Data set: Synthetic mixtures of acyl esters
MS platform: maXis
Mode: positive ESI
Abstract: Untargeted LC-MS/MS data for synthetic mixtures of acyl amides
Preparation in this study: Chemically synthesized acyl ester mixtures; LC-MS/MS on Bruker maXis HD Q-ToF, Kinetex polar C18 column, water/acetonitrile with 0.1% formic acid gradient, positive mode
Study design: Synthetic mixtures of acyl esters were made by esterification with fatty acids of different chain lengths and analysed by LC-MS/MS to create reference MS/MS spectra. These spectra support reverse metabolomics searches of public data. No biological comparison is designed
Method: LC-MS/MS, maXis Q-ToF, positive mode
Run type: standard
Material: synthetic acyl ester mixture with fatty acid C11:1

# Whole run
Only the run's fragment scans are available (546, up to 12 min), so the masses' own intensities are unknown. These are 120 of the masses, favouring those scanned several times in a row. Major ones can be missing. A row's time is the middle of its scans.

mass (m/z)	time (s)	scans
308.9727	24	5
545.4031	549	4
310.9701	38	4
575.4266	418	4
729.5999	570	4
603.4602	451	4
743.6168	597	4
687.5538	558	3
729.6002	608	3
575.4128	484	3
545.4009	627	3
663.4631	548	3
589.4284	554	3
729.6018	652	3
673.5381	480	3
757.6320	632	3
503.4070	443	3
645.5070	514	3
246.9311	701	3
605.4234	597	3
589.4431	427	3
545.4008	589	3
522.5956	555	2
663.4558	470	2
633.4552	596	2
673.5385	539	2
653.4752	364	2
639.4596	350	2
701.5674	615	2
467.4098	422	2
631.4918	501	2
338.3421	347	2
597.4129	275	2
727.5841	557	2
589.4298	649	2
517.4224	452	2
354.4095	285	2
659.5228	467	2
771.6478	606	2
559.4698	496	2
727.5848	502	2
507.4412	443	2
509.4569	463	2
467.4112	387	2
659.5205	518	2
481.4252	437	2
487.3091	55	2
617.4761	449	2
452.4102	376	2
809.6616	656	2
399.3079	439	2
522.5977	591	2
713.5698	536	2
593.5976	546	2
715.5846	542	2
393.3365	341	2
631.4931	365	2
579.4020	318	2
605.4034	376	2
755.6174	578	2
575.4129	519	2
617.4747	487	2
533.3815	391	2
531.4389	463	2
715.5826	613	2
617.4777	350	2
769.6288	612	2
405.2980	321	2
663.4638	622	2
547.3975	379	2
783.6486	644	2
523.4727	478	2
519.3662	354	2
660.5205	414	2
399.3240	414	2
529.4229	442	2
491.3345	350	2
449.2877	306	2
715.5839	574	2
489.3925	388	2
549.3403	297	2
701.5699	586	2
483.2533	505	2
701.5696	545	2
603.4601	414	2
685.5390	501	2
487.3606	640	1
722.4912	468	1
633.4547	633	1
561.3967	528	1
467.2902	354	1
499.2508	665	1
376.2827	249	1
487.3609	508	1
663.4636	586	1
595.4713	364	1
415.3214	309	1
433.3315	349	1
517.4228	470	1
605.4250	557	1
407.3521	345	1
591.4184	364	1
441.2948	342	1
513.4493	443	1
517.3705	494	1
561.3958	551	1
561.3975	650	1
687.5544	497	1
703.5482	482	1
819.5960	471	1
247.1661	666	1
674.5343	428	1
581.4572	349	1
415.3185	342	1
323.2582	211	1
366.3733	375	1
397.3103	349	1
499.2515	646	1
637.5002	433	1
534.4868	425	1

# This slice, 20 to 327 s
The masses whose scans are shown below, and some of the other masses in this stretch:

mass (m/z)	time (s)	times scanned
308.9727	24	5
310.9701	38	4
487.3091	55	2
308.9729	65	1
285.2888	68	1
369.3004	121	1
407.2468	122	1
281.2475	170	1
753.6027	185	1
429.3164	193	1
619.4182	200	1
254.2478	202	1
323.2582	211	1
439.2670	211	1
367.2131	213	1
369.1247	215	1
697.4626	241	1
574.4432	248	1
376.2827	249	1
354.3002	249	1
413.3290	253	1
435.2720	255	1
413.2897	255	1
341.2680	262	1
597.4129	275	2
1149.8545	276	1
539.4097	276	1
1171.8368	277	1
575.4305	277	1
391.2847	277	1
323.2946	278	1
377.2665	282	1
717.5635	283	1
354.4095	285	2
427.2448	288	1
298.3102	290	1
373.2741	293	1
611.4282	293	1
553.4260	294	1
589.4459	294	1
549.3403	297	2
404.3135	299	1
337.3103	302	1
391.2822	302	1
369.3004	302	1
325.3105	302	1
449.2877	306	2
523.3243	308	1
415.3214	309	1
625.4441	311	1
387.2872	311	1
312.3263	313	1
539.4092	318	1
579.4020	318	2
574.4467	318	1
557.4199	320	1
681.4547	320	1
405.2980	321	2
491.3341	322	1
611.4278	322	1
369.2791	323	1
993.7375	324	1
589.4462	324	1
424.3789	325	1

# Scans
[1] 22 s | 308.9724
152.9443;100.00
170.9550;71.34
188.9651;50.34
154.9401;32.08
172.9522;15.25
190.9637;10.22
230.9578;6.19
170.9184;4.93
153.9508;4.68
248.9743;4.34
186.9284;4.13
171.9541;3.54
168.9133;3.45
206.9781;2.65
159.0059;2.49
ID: Reads as inorganic or metal-containing ion. Estimated probability 0.80.

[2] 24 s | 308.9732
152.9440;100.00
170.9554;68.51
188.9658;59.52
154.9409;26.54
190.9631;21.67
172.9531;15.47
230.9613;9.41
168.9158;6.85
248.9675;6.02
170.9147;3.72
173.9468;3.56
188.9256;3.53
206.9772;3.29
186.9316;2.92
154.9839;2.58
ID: Reads as inorganic or metal-containing ion. Estimated probability 0.80.

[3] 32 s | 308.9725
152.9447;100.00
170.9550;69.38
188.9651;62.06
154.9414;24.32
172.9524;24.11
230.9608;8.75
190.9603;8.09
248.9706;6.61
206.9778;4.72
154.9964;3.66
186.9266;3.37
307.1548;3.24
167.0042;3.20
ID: Reads as inorganic or metal-containing ion. Estimated probability 0.80.

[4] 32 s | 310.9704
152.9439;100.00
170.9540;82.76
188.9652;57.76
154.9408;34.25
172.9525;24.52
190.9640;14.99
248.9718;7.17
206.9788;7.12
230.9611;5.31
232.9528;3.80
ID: Reads as inorganic or metal-containing ion. Estimated probability 0.80.

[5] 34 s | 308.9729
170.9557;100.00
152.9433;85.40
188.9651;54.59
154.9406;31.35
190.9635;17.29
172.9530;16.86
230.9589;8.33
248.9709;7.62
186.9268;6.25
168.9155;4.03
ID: Reads as inorganic or metal-containing ion. Estimated probability 0.80.

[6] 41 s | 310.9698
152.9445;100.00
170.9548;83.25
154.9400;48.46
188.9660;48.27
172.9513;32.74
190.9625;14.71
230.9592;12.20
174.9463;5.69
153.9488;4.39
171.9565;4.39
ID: Reads as inorganic or metal-containing ion. Estimated probability 0.80.

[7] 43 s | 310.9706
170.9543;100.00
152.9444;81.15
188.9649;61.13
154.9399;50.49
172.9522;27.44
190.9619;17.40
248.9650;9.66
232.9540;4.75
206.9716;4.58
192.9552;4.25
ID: Reads as inorganic or metal-containing ion. Estimated probability 0.80.

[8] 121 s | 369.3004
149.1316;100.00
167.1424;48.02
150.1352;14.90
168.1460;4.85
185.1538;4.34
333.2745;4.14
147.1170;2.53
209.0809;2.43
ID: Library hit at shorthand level: *OC(CCCCCCCC)CC(=O)O with * = one 11:1 acyl chain | C22H40O4 | [M+H]+.
Peaks:
147.1170 C11H15+
149.1316 C11H17+
167.1424 C11H19O+
185.1538 C11H21O2+

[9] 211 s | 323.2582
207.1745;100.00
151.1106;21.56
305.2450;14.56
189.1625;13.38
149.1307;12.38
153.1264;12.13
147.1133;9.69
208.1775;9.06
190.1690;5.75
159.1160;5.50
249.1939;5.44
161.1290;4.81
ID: The ion is C20H35O3+. Estimated probability 1.00.
Peaks:
151.1106 C10H15O+
153.1264 C10H17O+
159.1160 C12H15+
189.1625 C14H21+
207.1745 C14H23O+

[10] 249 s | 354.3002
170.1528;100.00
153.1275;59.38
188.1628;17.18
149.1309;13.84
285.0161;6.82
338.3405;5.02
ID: C21H40NO3+; most likely C21H39NO3 as [M+H]+. No structure assigned. Estimated probability 0.95.
Peaks:
153.1275 C10H17O+
170.1528 C10H20NO+

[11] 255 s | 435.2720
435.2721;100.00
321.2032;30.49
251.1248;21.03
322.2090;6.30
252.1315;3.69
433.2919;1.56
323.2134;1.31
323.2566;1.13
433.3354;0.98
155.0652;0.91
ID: Tentative composition C23H40NaO6+. Estimated probability 0.50.
Peaks:
251.1248 C12H20NaO4+
321.2032 C17H30NaO4+
435.2721 C23H40NaO6+ precursor

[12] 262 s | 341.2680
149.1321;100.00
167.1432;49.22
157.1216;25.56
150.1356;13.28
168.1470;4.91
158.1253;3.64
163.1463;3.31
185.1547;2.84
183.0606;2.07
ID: Lipid *OC(CCCCCC)CC(=O)O with * = one 11:1 acyl chain (C20H36O4, [M+H]+), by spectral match.
Peaks:
149.1321 C11H17+
157.1216 C9H17O2+
167.1432 C11H19O+

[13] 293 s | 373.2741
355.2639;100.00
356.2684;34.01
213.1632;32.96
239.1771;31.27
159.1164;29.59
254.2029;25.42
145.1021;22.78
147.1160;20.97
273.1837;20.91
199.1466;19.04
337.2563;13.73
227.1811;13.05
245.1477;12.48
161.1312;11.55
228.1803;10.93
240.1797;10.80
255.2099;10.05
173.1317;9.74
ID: C24H37O3+; most likely C24H36O3 as [M+H]+. No structure assigned.

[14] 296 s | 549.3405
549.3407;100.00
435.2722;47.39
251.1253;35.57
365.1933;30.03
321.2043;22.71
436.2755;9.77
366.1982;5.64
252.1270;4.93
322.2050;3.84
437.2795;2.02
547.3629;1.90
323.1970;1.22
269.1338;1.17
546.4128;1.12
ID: C29H50NaO8+; most likely C29H50O8 as [M+Na]+. No structure assigned. Estimated probability 0.70.
Peaks:
251.1253 C12H20NaO4+
321.2043 C19H29O4+
365.1933 C18H30NaO6+
435.2722 C25H39O6+
549.3407 C29H50NaO8+ precursor

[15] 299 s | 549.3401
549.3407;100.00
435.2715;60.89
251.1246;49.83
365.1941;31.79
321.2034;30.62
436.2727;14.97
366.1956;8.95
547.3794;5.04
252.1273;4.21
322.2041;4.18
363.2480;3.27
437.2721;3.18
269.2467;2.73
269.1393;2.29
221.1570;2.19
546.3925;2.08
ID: C29H50NaO8+; most likely C29H50O8 as [M+Na]+. No structure assigned. Estimated probability 0.70.
Peaks:
251.1246 C12H20NaO4+
269.2467 C17H33O2+
321.2034 C17H30NaO4+
365.1941 C20H29O6+
435.2715 C23H40NaO6+
549.3407 C29H50NaO8+ precursor

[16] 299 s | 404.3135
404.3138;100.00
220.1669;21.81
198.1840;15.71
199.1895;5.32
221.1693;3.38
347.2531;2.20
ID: Tentative composition C23H43NNaO3+. This ion alone may not settle the call. Estimated probability 0.50.
Peaks:
198.1840 C12H24NO+
220.1669 C12H23NNaO+
404.3138 C23H43NNaO3+ precursor

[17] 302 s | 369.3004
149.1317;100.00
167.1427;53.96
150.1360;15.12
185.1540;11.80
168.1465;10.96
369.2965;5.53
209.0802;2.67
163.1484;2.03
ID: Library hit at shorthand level: *OC(CCCCCCCC)CC(=O)O with * = one 11:1 acyl chain | C22H40O4 | [M+H]+.
Peaks:
149.1317 C11H17+
167.1427 C11H19O+
185.1540 C11H21O2+
369.2965 C22H41O4+ precursor

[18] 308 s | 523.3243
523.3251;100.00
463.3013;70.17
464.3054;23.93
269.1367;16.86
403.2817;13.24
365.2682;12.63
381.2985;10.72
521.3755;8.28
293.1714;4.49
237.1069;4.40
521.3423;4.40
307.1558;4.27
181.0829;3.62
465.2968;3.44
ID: Tentatively 2,3-diacetyloxypropyl 12-acetyloxyoctadecanoate, CCCCCCC(CCCCCCCCCCC(=O)OCC(COC(C)=O)OC(C)=O)OC(C)=O or a related isomer (C27H48O8, [M+Na]+). Estimated probability 0.51.
Peaks:
181.0829 C8H14NaO3+
293.1714 C15H26NaO4+
365.2682 C22H37O4+
381.2985 C23H41O4+
403.2817 C23H40NaO4+
463.3013 C25H44NaO6+ (loss of C2H4O2)
523.3251 C27H48NaO8+ precursor
Ranked candidates for C27H48O8 [M+Na]+:
2,3-diacetyloxypropyl 12-acetyloxyoctadecanoate, CCCCCCC(CCCCCCCCCCC(=O)OCC(COC(C)=O)OC(C)=O)OC(C)=O: 0.37
1,3-diacetyloxypropan-2-yl 12-acetyloxyoctadecanoate, CCCCCCC(CCCCCCCCCCC(=O)OC(COC(C)=O)COC(C)=O)OC(C)=O: 0.07
CCCCCCCC(CCCCCCCCCC(=O)OCC(COC(C)=O)OC(C)=O)OC(C)=O: 0.06
2,3-diacetyloxypropyl 3-acetyloxyoctadecanoate, CCCCCCCCCCCCCCCC(CC(=O)OCC(COC(C)=O)OC(C)=O)OC(C)=O: 0.03
not listed: 0.47

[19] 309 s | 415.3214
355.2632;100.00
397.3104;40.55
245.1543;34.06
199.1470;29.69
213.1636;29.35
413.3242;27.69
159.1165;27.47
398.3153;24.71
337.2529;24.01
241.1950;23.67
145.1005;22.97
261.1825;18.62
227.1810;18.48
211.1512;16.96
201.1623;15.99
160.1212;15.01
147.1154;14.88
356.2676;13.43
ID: Tentatively CC(C)OC(=O)CCC(C)C1CCC2C3C(O)CC4CC(O)CCC4(C)C3CC(O)C12C or a related isomer (C27H46O5, [M+H-2H2O]+).

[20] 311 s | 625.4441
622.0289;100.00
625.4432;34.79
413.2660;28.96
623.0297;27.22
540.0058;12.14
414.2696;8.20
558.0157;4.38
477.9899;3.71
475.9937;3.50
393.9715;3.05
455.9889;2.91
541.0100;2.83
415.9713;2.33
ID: Tentative composition C37H62NaO6+. This ion alone may not settle the call. Much of the strong signal is not assigned to this ion.

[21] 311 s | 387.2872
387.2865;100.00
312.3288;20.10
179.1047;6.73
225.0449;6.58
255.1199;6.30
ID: Tentative composition C23H40NaO3+. This ion alone may not settle the call.

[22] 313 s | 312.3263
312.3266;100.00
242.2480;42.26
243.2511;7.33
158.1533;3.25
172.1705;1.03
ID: Tentatively amylamine-C15:0, CCCCCCCCCCCCCCC(=O)NCCCCC or a related isomer (C20H41NO, [M+H]+). Estimated probability 0.53. Class: Fatty Acyls.
Peaks:
158.1533 C9H20NO+
242.2480 C15H32NO+ (loss of C5H10)
312.3266 C20H42NO+ precursor

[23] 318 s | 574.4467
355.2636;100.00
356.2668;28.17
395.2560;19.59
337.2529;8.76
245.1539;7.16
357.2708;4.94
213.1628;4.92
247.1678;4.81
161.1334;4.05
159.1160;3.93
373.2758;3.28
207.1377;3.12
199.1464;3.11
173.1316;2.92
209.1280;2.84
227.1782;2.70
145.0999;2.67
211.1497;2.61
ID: Tentative composition C35H60NO5+.

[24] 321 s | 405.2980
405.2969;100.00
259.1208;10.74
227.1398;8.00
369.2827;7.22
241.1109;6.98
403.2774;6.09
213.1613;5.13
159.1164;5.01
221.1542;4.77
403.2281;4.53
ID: The ion is C23H42NaO4+. This ion alone may not settle the call.

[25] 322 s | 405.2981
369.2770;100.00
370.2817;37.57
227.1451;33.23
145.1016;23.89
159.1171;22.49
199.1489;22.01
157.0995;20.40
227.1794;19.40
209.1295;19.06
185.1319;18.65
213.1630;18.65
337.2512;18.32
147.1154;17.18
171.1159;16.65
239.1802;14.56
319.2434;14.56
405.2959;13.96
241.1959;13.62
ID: Tentative composition C23H42NaO4+. This ion alone may not settle the call.

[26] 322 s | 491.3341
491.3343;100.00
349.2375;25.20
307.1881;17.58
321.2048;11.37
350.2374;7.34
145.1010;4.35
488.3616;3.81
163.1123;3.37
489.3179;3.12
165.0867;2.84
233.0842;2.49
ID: Tentative composition C27H48NaO6+. A better scan would help confirm this. Estimated probability 0.78.
Peaks:
145.1010 C11H13+
163.1123 C11H15O+
307.1881 C16H28NaO4+
321.2048 C19H29O4+
349.2375 C21H33O4+
491.3343 C27H48NaO6+ precursor

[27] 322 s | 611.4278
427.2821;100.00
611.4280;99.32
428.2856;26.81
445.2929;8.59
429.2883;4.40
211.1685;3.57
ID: C36H60NaO6+; most likely C36H60O6 as [M+Na]+. No structure assigned. This ion alone may not settle the call. Estimated probability 0.72.
Peaks:
445.2929 C27H41O5+
611.4280 C36H60NaO6+ precursor

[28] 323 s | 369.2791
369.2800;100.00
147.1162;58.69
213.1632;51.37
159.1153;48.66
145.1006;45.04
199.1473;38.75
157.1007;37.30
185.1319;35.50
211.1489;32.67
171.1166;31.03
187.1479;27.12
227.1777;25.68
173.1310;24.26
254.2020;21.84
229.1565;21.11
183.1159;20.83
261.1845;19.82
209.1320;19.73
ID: C25H37O2+; most likely C25H40O4 as [M+H-2H2O]+. No structure assigned. Estimated probability 0.84. Class: Steroids and steroid derivatives.
Peaks:
145.1006 C11H13+
147.1162 C11H15+
157.1007 C12H13+
171.1166 C13H15+
183.1159 C14H15+
185.1319 C14H17+
187.1479 C14H19+
199.1473 C15H19+
209.1320 C16H17+
213.1632 C16H21+
254.2020 C19H26+•
261.1845 C17H25O2+
369.2800 C25H37O2+ precursor

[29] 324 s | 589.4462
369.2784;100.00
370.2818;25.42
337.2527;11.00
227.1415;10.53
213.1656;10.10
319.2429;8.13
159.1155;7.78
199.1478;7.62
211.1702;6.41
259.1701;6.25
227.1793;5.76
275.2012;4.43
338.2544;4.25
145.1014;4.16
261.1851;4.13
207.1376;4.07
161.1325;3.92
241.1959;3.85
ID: Appears at about the same time as scan 27, and the two masses fit one molecule, C36H60O6, as [M+Na]+ there and [M+H]+ here. The ion is then C36H61O6+.
Peaks:
145.1014 C11H13+
159.1155 C12H15+
199.1478 C15H19+
207.1376 C13H19O2+
227.1415 C16H19O+
227.1793 C17H23+
261.1851 C17H25O2+
369.2784 C25H37O2+

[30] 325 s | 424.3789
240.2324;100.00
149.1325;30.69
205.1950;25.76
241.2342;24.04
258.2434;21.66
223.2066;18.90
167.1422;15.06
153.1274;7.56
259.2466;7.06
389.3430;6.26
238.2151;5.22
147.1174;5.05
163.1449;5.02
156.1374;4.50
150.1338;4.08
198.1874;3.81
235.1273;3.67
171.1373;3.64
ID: C26H50NO3+; most likely C26H49NO3 as [M+H]+. No structure assigned. Estimated probability 0.70.
Peaks:
147.1174 C11H15+
149.1325 C11H17+
153.1274 C10H17O+
156.1374 C9H18NO+
167.1422 C11H19O+
205.1950 C15H25+
238.2151 C15H28NO+
240.2324 C15H30NO+

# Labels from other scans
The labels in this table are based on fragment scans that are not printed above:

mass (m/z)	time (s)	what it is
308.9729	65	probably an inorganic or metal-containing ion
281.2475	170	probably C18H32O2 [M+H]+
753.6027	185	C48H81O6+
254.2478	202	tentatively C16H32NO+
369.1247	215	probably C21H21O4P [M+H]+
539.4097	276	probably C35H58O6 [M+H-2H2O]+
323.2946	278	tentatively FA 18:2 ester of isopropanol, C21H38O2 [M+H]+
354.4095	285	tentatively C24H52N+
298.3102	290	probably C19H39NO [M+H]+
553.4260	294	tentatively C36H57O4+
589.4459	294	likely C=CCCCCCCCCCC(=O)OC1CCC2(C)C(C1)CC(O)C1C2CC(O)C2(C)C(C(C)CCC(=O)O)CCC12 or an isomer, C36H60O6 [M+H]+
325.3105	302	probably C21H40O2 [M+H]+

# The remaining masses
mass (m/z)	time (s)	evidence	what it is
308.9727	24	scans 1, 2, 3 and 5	probably an inorganic or metal-containing ion
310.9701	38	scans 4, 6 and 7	probably an inorganic or metal-containing ion
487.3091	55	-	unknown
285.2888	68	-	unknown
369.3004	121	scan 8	probably C22H40O4 [M+H]+
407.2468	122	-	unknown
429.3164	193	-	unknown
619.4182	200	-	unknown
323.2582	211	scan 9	C20H35O3+
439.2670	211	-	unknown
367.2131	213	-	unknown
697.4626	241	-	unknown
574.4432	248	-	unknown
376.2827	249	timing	probably [M+Na]+ of the molecule that gives 354.3002 (C21H39NO3)
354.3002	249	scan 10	probably C21H39NO3 [M+H]+
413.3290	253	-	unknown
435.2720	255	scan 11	tentatively C23H40NaO6+
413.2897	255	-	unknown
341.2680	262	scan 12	probably C20H36O4 [M+H]+
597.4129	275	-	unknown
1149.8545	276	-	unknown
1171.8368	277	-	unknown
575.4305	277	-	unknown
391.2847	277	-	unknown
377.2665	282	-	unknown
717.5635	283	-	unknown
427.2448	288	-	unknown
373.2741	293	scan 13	probably C24H36O3 [M+H]+
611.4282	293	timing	probably [M+Na]+ of the molecule that gives 589.4459 (C36H60O6)
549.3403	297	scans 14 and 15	probably C29H50O8 [M+Na]+
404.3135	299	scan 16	tentatively C23H43NNaO3+
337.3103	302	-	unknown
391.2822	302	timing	probably [M+Na]+ of the molecule that gives 369.3004 (C22H40O4)
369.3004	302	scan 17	probably C22H40O4 [M+H]+
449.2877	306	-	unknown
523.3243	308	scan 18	tentatively 2,3-diacetyloxypropyl 12-acetyloxyoctadecanoate or an isomer, C27H48O8 [M+Na]+
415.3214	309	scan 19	tentatively CC(C)OC(=O)CCC(C)C1CCC2C3C(O)CC4CC(O)CCC4(C)C3CC(O)C12C or an isomer, C27H46O5 [M+H-2H2O]+
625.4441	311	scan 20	tentatively C37H62NaO6+ (the spectrum may be mixed)
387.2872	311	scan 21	tentatively C23H40NaO3+
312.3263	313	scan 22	tentatively amylamine-C15:0 or an isomer, C20H41NO [M+H]+
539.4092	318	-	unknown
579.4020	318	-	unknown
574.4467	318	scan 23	tentatively C35H60NO5+
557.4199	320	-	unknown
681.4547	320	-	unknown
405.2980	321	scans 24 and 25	probably C23H42NaO4+
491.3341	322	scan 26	tentatively C27H48NaO6+
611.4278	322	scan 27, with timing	probably [M+Na]+ of the molecule that gives 589.4462 (C36H60O6)
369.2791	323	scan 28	probably C25H40O4 [M+H-2H2O]+
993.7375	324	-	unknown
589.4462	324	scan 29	probably C36H60O6 [M+H]+
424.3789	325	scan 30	probably C26H49NO3 [M+H]+

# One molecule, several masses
- At 249 s, 2 masses probably come from one molecule, C21H39NO3: 354.3002 [M+H]+ and 376.2827 [M+Na]+.
- At 294 s, 2 masses probably come from one molecule, likely C=CCCCCCCCCCC(=O)OC1CCC2(C)C(C1)CC(O)C1C2CC(O)C2(C)C(C(C)CCC(=O)O)CCC12 or an isomer (C36H60O6): 589.4459 [M+H]+ and 611.4282 [M+Na]+.
- At 302 s, 2 masses probably come from one molecule, C22H40O4: 369.3004 [M+H]+ and 391.2822 [M+Na]+.
- At 324 s, 2 masses probably come from one molecule, C36H60O6: 589.4462 [M+H]+ and 611.4278 [M+Na]+.